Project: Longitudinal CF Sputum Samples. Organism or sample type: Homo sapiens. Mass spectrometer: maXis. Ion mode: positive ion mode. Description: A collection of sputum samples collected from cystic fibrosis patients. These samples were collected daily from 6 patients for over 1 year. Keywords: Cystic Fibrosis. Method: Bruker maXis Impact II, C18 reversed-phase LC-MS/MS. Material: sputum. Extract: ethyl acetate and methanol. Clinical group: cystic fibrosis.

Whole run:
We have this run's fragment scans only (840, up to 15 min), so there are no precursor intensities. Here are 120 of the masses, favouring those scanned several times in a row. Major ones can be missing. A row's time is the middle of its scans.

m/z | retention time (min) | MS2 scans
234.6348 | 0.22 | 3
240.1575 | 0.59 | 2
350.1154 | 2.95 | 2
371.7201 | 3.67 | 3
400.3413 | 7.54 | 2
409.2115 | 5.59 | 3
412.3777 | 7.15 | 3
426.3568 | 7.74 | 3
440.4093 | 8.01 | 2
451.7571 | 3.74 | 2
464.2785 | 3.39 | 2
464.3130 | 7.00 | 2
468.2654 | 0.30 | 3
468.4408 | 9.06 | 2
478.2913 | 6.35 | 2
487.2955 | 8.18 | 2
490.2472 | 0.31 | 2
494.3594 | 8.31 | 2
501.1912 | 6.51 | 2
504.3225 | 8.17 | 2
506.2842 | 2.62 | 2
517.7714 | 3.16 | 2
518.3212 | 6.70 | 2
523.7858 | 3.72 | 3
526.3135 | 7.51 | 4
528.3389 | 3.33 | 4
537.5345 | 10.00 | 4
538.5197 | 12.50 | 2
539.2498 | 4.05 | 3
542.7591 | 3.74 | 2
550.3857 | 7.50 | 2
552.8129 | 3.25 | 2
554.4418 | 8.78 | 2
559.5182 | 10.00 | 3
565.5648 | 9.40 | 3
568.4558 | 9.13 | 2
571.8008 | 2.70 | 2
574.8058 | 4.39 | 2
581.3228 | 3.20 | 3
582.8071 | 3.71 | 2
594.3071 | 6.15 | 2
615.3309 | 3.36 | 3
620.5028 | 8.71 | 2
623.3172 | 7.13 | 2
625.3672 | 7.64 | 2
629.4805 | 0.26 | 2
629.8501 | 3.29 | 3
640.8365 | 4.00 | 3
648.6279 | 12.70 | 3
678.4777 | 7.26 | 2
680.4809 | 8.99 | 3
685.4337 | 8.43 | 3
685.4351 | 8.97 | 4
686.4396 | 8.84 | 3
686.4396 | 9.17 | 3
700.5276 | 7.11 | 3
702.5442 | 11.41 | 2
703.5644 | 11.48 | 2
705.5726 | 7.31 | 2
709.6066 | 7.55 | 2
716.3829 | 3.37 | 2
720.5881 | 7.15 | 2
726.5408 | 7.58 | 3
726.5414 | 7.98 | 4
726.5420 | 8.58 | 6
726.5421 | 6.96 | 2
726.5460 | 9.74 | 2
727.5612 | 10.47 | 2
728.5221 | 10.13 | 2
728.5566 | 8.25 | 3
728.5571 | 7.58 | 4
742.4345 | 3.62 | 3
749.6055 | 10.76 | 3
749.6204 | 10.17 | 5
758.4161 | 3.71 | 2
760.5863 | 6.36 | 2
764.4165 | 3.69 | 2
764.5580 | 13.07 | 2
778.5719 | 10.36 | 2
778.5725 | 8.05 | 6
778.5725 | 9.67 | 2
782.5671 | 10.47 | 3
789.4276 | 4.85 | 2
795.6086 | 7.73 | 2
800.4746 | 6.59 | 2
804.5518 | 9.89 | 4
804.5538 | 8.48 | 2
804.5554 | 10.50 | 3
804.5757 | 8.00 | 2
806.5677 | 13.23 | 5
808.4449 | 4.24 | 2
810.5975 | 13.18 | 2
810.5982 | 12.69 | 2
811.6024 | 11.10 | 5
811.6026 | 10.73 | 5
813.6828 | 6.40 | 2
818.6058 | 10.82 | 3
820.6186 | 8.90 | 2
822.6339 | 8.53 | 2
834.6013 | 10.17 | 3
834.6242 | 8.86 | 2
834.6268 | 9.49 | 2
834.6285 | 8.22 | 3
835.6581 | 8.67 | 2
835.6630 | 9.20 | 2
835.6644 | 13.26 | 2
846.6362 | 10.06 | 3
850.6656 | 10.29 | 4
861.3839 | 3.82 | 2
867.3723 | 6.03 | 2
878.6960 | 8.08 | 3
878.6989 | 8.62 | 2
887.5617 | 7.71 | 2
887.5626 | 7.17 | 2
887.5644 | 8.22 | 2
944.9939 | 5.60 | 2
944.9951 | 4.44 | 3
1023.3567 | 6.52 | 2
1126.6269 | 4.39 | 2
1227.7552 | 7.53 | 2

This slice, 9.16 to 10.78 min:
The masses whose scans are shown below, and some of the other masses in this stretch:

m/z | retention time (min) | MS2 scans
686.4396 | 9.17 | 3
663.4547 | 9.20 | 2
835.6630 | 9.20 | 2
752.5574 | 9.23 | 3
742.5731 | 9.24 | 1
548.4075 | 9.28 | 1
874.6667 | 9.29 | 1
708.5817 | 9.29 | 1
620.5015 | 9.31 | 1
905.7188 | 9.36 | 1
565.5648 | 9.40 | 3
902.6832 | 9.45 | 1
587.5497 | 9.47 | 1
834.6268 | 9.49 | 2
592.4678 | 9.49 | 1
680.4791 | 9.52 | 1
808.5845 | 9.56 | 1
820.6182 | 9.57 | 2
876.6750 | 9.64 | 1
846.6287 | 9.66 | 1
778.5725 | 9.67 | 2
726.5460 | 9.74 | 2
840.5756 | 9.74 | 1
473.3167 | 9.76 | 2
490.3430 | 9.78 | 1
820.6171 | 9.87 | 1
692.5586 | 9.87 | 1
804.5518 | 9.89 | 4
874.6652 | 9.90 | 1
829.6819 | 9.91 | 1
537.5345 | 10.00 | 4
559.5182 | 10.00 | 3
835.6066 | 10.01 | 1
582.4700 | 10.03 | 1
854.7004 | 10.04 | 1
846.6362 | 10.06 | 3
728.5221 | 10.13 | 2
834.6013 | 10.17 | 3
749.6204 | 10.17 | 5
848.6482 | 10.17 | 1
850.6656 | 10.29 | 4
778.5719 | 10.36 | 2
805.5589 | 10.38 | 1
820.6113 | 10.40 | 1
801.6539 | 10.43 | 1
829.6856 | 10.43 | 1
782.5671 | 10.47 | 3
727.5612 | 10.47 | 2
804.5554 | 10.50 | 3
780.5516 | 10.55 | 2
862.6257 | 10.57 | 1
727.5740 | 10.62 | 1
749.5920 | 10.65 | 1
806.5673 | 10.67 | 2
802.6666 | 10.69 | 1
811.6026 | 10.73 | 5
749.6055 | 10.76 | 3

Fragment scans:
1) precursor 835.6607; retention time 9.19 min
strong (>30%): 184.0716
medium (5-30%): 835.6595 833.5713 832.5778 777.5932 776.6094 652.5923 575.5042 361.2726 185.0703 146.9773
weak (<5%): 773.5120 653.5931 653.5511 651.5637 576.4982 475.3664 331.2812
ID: A weak lead: SM 44:5;O2, C49H91N2O6P, [M+H]+. This scan alone may not settle the call.
Fragment ions: 185.0703 C11H9N2O+ | 777.5932 C45H82N2O6P+ (loss of C4H10) | 835.6595 C49H92N2O6P+ precursor

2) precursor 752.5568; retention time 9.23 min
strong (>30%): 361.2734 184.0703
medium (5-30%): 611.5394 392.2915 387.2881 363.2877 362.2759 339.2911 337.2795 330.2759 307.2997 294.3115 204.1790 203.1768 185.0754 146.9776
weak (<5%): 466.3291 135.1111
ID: Ion formula C43H79NO7P+; adduct and structure open. This scan alone may not settle the call.

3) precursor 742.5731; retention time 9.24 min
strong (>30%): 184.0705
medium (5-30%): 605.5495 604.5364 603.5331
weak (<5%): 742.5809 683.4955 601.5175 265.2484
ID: Ion formula C42H81NO7P+; adduct and structure open.

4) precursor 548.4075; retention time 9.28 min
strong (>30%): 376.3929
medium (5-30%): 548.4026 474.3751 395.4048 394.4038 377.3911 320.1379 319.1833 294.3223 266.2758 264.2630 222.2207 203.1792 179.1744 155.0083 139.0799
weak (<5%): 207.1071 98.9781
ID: Probably LPE O-24:2, C29H58NO6P, as [M+H]+.
Fragment ions: 203.1792 C15H23+ | 222.2207 C15H28N+ | 376.3929 C26H50N+ | 394.4038 C26H52NO+ | 548.4026 C29H59NO6P+ precursor

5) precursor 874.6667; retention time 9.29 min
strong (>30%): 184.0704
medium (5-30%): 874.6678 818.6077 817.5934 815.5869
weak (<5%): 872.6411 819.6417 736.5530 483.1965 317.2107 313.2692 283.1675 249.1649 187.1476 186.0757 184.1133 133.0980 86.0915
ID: Ion formula probably C52H93NO7P+.

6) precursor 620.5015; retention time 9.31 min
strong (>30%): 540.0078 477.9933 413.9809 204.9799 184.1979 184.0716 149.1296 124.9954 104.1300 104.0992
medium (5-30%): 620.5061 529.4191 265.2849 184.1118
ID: Ion formula probably C34H71NO6P+. Some main peaks are unassigned, so the spectrum may be mixed.

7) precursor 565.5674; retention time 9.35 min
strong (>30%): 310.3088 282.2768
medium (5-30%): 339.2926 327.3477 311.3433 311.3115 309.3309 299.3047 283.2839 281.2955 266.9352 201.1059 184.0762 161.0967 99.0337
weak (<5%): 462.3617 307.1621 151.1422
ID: [M+H]+ of C36H72N2O2; a weak lead is N-[2-(hexadecanoylamino)ethyl]octadecanamide, CCCCCCCCCCCCCCCCCC(=O)NCCNC(=O)CCCCCCCCCCCCCCC or something close to it.
Candidates for C36H72N2O2 [M+H]+, with the chance of each: N-[2-(hexadecanoylamino)ethyl]octadecanamide, CCCCCCCCCCCCCCCCCC(=O)NCCNC(=O)CCCCCCCCCCCCCCC 0.41 | other 0.59
Fragment ions: 161.0967 C11H13O+ | 281.2955 C18H37N2+ | 282.2768 C18H36NO+ | 299.3047 C18H39N2O+ | 310.3088 C20H40NO+ | 311.3433 C20H43N2+

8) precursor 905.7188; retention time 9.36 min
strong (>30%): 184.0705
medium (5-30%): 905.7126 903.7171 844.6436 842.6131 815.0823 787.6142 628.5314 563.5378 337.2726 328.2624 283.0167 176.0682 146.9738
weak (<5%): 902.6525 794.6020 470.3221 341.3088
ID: Ion formula probably C54H99NO7P+. What was isolated is the M+1 isotope of that ion.

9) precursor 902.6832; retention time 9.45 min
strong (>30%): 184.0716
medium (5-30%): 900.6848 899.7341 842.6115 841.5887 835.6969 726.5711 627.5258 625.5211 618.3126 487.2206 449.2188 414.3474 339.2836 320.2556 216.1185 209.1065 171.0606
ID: A weak lead: PS 44:1, C50H96NO10P, [M+H]+.
Fragment ions: 320.2556 C20H34NO2+ | 726.5711 C42H81NO6P+

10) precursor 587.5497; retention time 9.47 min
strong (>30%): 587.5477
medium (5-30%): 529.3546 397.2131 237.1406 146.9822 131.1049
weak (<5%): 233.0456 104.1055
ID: Comes out with scan 7, and together they fit one molecule, C36H72N2O2, as [M+H]+ there and [M+Na]+ here. So this ion is probably C36H72N2NaO2+.

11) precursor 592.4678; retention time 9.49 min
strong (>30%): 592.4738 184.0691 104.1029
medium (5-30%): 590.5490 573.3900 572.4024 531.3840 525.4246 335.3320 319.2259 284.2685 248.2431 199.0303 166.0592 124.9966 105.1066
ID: Ion formula C32H67NO6P+; adduct and structure open. This scan alone may not settle the call. Some main peaks are unassigned, so the spectrum may be mixed.

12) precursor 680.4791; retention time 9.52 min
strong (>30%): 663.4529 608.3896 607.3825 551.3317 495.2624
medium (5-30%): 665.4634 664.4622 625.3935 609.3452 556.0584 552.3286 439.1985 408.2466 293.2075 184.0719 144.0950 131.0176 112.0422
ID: Ion formula probably C42H67NO4P+. Likely class: Organic phosphoric acids and derivatives.
Fragment ions: 439.1985 C26H32O4P+ | 495.2624 C30H40O4P+ | 551.3317 C34H48O4P+ | 608.3896 C37H55NO4P+ (loss of C5H12) | 663.4529 C42H64O4P+ (loss of NH3)

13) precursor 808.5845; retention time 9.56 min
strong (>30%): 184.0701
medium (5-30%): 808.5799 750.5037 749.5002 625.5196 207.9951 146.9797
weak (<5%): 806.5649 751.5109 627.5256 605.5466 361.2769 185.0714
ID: Ion formula probably C44H84NNaO8P+. Likely class: Glycerophospholipids. This ion alone may not settle the call.
Fragment ions: 749.5002 C41H75NaO8P+ (loss of C3H9N) | 750.5037 C40H74NNaO8P+ (loss of C4H10) | 808.5799 C44H84NNaO8P+ precursor

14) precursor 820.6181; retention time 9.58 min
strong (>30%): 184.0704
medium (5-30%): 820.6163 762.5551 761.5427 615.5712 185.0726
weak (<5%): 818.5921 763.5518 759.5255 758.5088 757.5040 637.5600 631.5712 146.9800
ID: Ion formula probably C48H87NO7P+. This scan alone may not settle the call.

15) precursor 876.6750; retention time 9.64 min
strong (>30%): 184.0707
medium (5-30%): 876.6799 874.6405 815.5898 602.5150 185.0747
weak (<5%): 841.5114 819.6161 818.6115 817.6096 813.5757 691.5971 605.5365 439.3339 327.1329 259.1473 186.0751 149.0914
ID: Ion formula probably C52H95NO7P+. This scan alone may not settle the call.

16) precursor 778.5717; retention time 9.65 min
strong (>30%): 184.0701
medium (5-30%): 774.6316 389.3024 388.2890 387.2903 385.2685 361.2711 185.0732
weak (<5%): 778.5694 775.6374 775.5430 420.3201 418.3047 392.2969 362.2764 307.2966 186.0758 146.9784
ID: Ion formula probably C45H81NO7P+.

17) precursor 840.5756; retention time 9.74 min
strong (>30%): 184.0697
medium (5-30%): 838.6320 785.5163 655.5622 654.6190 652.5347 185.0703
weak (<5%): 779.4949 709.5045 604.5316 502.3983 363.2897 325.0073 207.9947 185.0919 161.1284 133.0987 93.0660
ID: Ion formula probably C46H83NO10P+.

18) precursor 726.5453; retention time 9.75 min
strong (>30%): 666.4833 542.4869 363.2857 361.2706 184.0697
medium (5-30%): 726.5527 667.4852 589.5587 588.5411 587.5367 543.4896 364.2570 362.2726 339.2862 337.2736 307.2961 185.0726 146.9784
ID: Ion formula C41H77NO7P+; adduct and structure open. Likely class: Glycerophospholipids. This scan alone may not settle the call.
Fragment ions: 307.2961 C21H39O+ | 337.2736 C21H37O3+ | 339.2862 C21H39O3+ | 361.2706 C23H37O3+ | 363.2857 C23H39O3+ | 364.2570 C18H39NO4P+ | 587.5367 C39H71O3+ | 589.5587 C39H73O3+ | 666.4833 C38H69NO6P+ (loss of C3H8O)

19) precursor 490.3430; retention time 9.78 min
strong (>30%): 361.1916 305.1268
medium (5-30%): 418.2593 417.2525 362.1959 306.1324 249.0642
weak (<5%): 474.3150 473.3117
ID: Ion formula probably C29H49NO3P+. This scan alone may not settle the call.
Candidates for C29H45O3P [M+NH4]+, with the chance of each: bis(2,4-ditert-butylphenyl) methyl phosphite, COP(Oc1ccc(C(C)(C)C)cc1C(C)(C)C)Oc1ccc(C(C)(C)C)cc1C(C)(C)C 0.29 | CC(C)(C)c1ccc(OP(C)(=O)Oc2ccc(C(C)(C)C)cc2C(C)(C)C)c(C(C)(C)C)c1 0.08 | other 0.63
Fragment ions: 305.1268 C17H22O3P+ | 361.1916 C21H30O3P+ | 417.2525 C25H38O3P+ (loss of C4H11N)

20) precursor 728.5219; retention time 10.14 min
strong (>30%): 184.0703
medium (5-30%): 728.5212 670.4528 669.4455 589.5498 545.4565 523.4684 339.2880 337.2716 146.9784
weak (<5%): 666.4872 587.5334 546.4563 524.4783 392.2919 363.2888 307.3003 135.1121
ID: Ion formula C40H75NO8P+; adduct and structure open.

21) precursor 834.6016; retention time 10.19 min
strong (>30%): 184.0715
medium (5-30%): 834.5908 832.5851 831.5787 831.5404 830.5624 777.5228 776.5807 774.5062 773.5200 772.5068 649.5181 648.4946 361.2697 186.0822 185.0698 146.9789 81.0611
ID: Probably PC 40:6, C48H84NO8P, as [M+H]+.
Fragment ions: 361.2697 C23H37O3+ | 648.4946 C35H71NO7P+

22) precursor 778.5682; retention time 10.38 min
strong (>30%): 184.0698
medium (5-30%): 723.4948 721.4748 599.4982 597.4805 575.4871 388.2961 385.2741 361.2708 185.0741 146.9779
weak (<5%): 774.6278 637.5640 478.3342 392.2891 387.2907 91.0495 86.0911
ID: Ion formula probably C45H81NO7P+. This scan alone may not settle the call.

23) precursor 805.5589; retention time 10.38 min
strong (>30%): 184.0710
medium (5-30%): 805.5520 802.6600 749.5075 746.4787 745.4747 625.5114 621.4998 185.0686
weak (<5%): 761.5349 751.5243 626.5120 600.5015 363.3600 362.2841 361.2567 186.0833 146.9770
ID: Ion formula probably C46H79NO8P+. What was isolated is the M+1 isotope of that ion.

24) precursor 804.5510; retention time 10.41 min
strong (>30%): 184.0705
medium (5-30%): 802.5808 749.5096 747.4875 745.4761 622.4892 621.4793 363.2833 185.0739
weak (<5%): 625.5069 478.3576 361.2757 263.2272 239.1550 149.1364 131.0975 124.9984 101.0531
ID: Ion formula probably C46H79NO8P+.

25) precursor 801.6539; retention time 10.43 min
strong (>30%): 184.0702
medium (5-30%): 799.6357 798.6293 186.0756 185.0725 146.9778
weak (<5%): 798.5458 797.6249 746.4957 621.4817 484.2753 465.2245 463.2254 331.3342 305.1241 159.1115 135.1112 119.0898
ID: Ion formula probably C46H91NO7P+. What was isolated is the M+1 isotope of that ion.

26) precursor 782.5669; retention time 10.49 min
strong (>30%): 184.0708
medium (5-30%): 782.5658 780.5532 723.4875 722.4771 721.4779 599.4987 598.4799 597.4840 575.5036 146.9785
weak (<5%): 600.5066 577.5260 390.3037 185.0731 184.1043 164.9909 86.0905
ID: Ion formula probably C42H82NNaO8P+.
Fragment ions: 723.4875 C39H73NaO8P+ (loss of C3H9N) | 782.5658 C42H82NNaO8P+ precursor

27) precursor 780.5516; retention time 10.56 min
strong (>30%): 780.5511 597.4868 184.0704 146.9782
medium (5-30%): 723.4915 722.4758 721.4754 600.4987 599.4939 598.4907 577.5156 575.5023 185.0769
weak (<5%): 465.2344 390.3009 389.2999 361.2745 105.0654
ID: Ion formula probably C42H80NNaO8P+.
Fragment ions: 185.0769 C7H14NaO4+ | 390.3009 C24H40NO3+ | 465.2344 C23H39NaO6P+ | 721.4754 C39H71NaO8P+ (loss of C3H9N) | 722.4758 C38H70NNaO8P+ (loss of C4H10) | 723.4915 C39H73NaO8P+ (loss of C3H7N) | 780.5511 C42H80NNaO8P+ precursor

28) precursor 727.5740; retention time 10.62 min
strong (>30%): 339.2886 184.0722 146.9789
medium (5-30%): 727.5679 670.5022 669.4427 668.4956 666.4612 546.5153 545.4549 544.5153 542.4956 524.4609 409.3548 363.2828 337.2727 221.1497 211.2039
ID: Ion formula probably C39H81N2NaO6P+. This spectrum alone may not be enough to confirm it.
Fragment ions: 211.2039 C14H27O+ | 668.4956 C36H72NNaO6P+ (loss of C3H9N) | 727.5679 C39H81N2NaO6P+ precursor

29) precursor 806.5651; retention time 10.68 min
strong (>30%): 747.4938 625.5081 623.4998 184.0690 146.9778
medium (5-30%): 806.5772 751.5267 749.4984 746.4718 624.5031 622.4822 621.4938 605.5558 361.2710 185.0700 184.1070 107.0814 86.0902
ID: Ion formula probably C46H81NO8P+.

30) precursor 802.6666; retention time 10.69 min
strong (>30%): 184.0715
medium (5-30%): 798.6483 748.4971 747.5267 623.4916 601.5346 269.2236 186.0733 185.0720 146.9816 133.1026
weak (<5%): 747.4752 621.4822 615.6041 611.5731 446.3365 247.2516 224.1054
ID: A weak lead: PC O-38:1, C46H92NO7P, [M+H]+.
Fragment ions: 269.2236 C20H29+ | 446.3365 C24H49NO4P+ | 615.6041 C42H79O2+ | 621.4822 C34H70O7P+

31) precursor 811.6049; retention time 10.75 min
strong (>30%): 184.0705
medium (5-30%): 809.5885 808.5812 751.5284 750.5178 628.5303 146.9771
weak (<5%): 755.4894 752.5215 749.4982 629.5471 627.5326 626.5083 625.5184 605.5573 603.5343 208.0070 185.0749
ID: Ion formula probably C46H85NO8P+. What was isolated is the M+1 isotope of that ion.

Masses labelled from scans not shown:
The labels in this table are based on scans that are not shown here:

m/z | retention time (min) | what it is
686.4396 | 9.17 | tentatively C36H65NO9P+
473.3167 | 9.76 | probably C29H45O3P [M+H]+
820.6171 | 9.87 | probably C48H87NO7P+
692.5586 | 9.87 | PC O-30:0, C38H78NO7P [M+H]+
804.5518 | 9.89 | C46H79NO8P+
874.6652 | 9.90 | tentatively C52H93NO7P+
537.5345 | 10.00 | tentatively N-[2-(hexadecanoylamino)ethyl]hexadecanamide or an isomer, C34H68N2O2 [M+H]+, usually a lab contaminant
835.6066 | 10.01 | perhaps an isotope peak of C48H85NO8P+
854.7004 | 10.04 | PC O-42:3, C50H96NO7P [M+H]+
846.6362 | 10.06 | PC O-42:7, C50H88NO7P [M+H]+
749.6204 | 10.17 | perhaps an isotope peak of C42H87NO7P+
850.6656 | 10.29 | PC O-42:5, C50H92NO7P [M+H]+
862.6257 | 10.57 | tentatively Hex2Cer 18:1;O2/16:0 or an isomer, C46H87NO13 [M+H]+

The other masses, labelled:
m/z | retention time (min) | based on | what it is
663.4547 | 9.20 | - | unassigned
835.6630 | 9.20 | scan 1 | tentatively SM 44:5;O2, C49H91N2O6P [M+H]+
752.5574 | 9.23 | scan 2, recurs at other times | probably C43H79NO7P+ (perhaps background, or a peak's tail)
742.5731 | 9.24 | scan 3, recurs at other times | probably C42H81NO7P+ (perhaps background, or a peak's tail)
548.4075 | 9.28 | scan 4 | likely LPE O-24:2, C29H58NO6P [M+H]+
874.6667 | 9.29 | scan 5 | tentatively C52H93NO7P+
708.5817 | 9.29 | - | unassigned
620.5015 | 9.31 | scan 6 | tentatively C34H71NO6P+ (the spectrum may be mixed)
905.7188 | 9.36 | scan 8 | perhaps an isotope peak of C54H99NO7P+
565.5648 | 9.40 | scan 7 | tentatively N-[2-(hexadecanoylamino)ethyl]octadecanamide or an isomer, C36H72N2O2 [M+H]+, usually a lab contaminant
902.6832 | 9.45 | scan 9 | tentatively PS 44:1, C50H96NO10P [M+H]+
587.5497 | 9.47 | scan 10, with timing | probably [M+Na]+ of the molecule that gives 565.5648 (tentatively N-[2-(hexadecanoylamino)ethyl]octadecanamide or an isomer), usually a lab contaminant
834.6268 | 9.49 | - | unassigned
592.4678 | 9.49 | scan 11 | probably C32H67NO6P+ (the spectrum may be mixed)
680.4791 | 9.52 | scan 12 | tentatively C42H67NO4P+
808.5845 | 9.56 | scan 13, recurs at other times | tentatively C44H84NNaO8P+ (perhaps background, or a peak's tail)
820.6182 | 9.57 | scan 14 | tentatively C48H87NO7P+
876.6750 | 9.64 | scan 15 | tentatively C52H95NO7P+
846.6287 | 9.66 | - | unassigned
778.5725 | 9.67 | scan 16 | tentatively C45H81NO7P+
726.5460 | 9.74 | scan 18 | probably C41H77NO7P+
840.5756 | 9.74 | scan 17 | tentatively C46H83NO10P+
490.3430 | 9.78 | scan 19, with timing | probably [M+NH4]+ of the molecule that gives 473.3167 (C29H45O3P)
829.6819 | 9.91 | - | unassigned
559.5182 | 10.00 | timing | probably [M+Na]+ of the molecule that gives 537.5345 (tentatively N-[2-(hexadecanoylamino)ethyl]hexadecanamide or an isomer), usually a lab contaminant
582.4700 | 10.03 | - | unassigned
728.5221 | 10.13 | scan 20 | probably C40H75NO8P+
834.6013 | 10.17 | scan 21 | likely PC 40:6, C48H84NO8P [M+H]+
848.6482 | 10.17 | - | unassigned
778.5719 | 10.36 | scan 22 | tentatively C45H81NO7P+
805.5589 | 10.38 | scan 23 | perhaps an isotope peak of C46H79NO8P+
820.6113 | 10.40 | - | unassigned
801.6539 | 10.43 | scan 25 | perhaps an isotope peak of C46H91NO7P+
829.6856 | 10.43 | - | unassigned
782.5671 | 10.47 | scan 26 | tentatively C42H82NNaO8P+
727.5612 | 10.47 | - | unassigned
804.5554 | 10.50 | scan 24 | tentatively C46H79NO8P+
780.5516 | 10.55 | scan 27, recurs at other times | tentatively C42H80NNaO8P+ (perhaps background, or a peak's tail)
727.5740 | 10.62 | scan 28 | tentatively C39H81N2NaO6P+
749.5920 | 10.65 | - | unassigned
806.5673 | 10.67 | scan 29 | tentatively C46H81NO8P+
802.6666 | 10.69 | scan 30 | tentatively PC O-38:1, C46H92NO7P [M+H]+
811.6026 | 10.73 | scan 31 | perhaps an isotope peak of C46H85NO8P+
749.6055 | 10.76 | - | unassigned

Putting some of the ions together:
- At 9.40 min, 2 masses probably come from one molecule, tentatively N-[2-(hexadecanoylamino)ethyl]octadecanamide or an isomer (C36H72N2O2), usually a lab contaminant: 565.5648 [M+H]+ and 587.5497 [M+Na]+.
- At 9.76 min, 2 masses probably come from one molecule, C29H45O3P: 473.3167 [M+H]+ and 490.3430 [M+NH4]+.
- At 10.00 min, 2 masses probably come from one molecule, tentatively N-[2-(hexadecanoylamino)ethyl]hexadecanamide or an isomer (C34H68N2O2), usually a lab contaminant: 537.5345 [M+H]+ and 559.5182 [M+Na]+.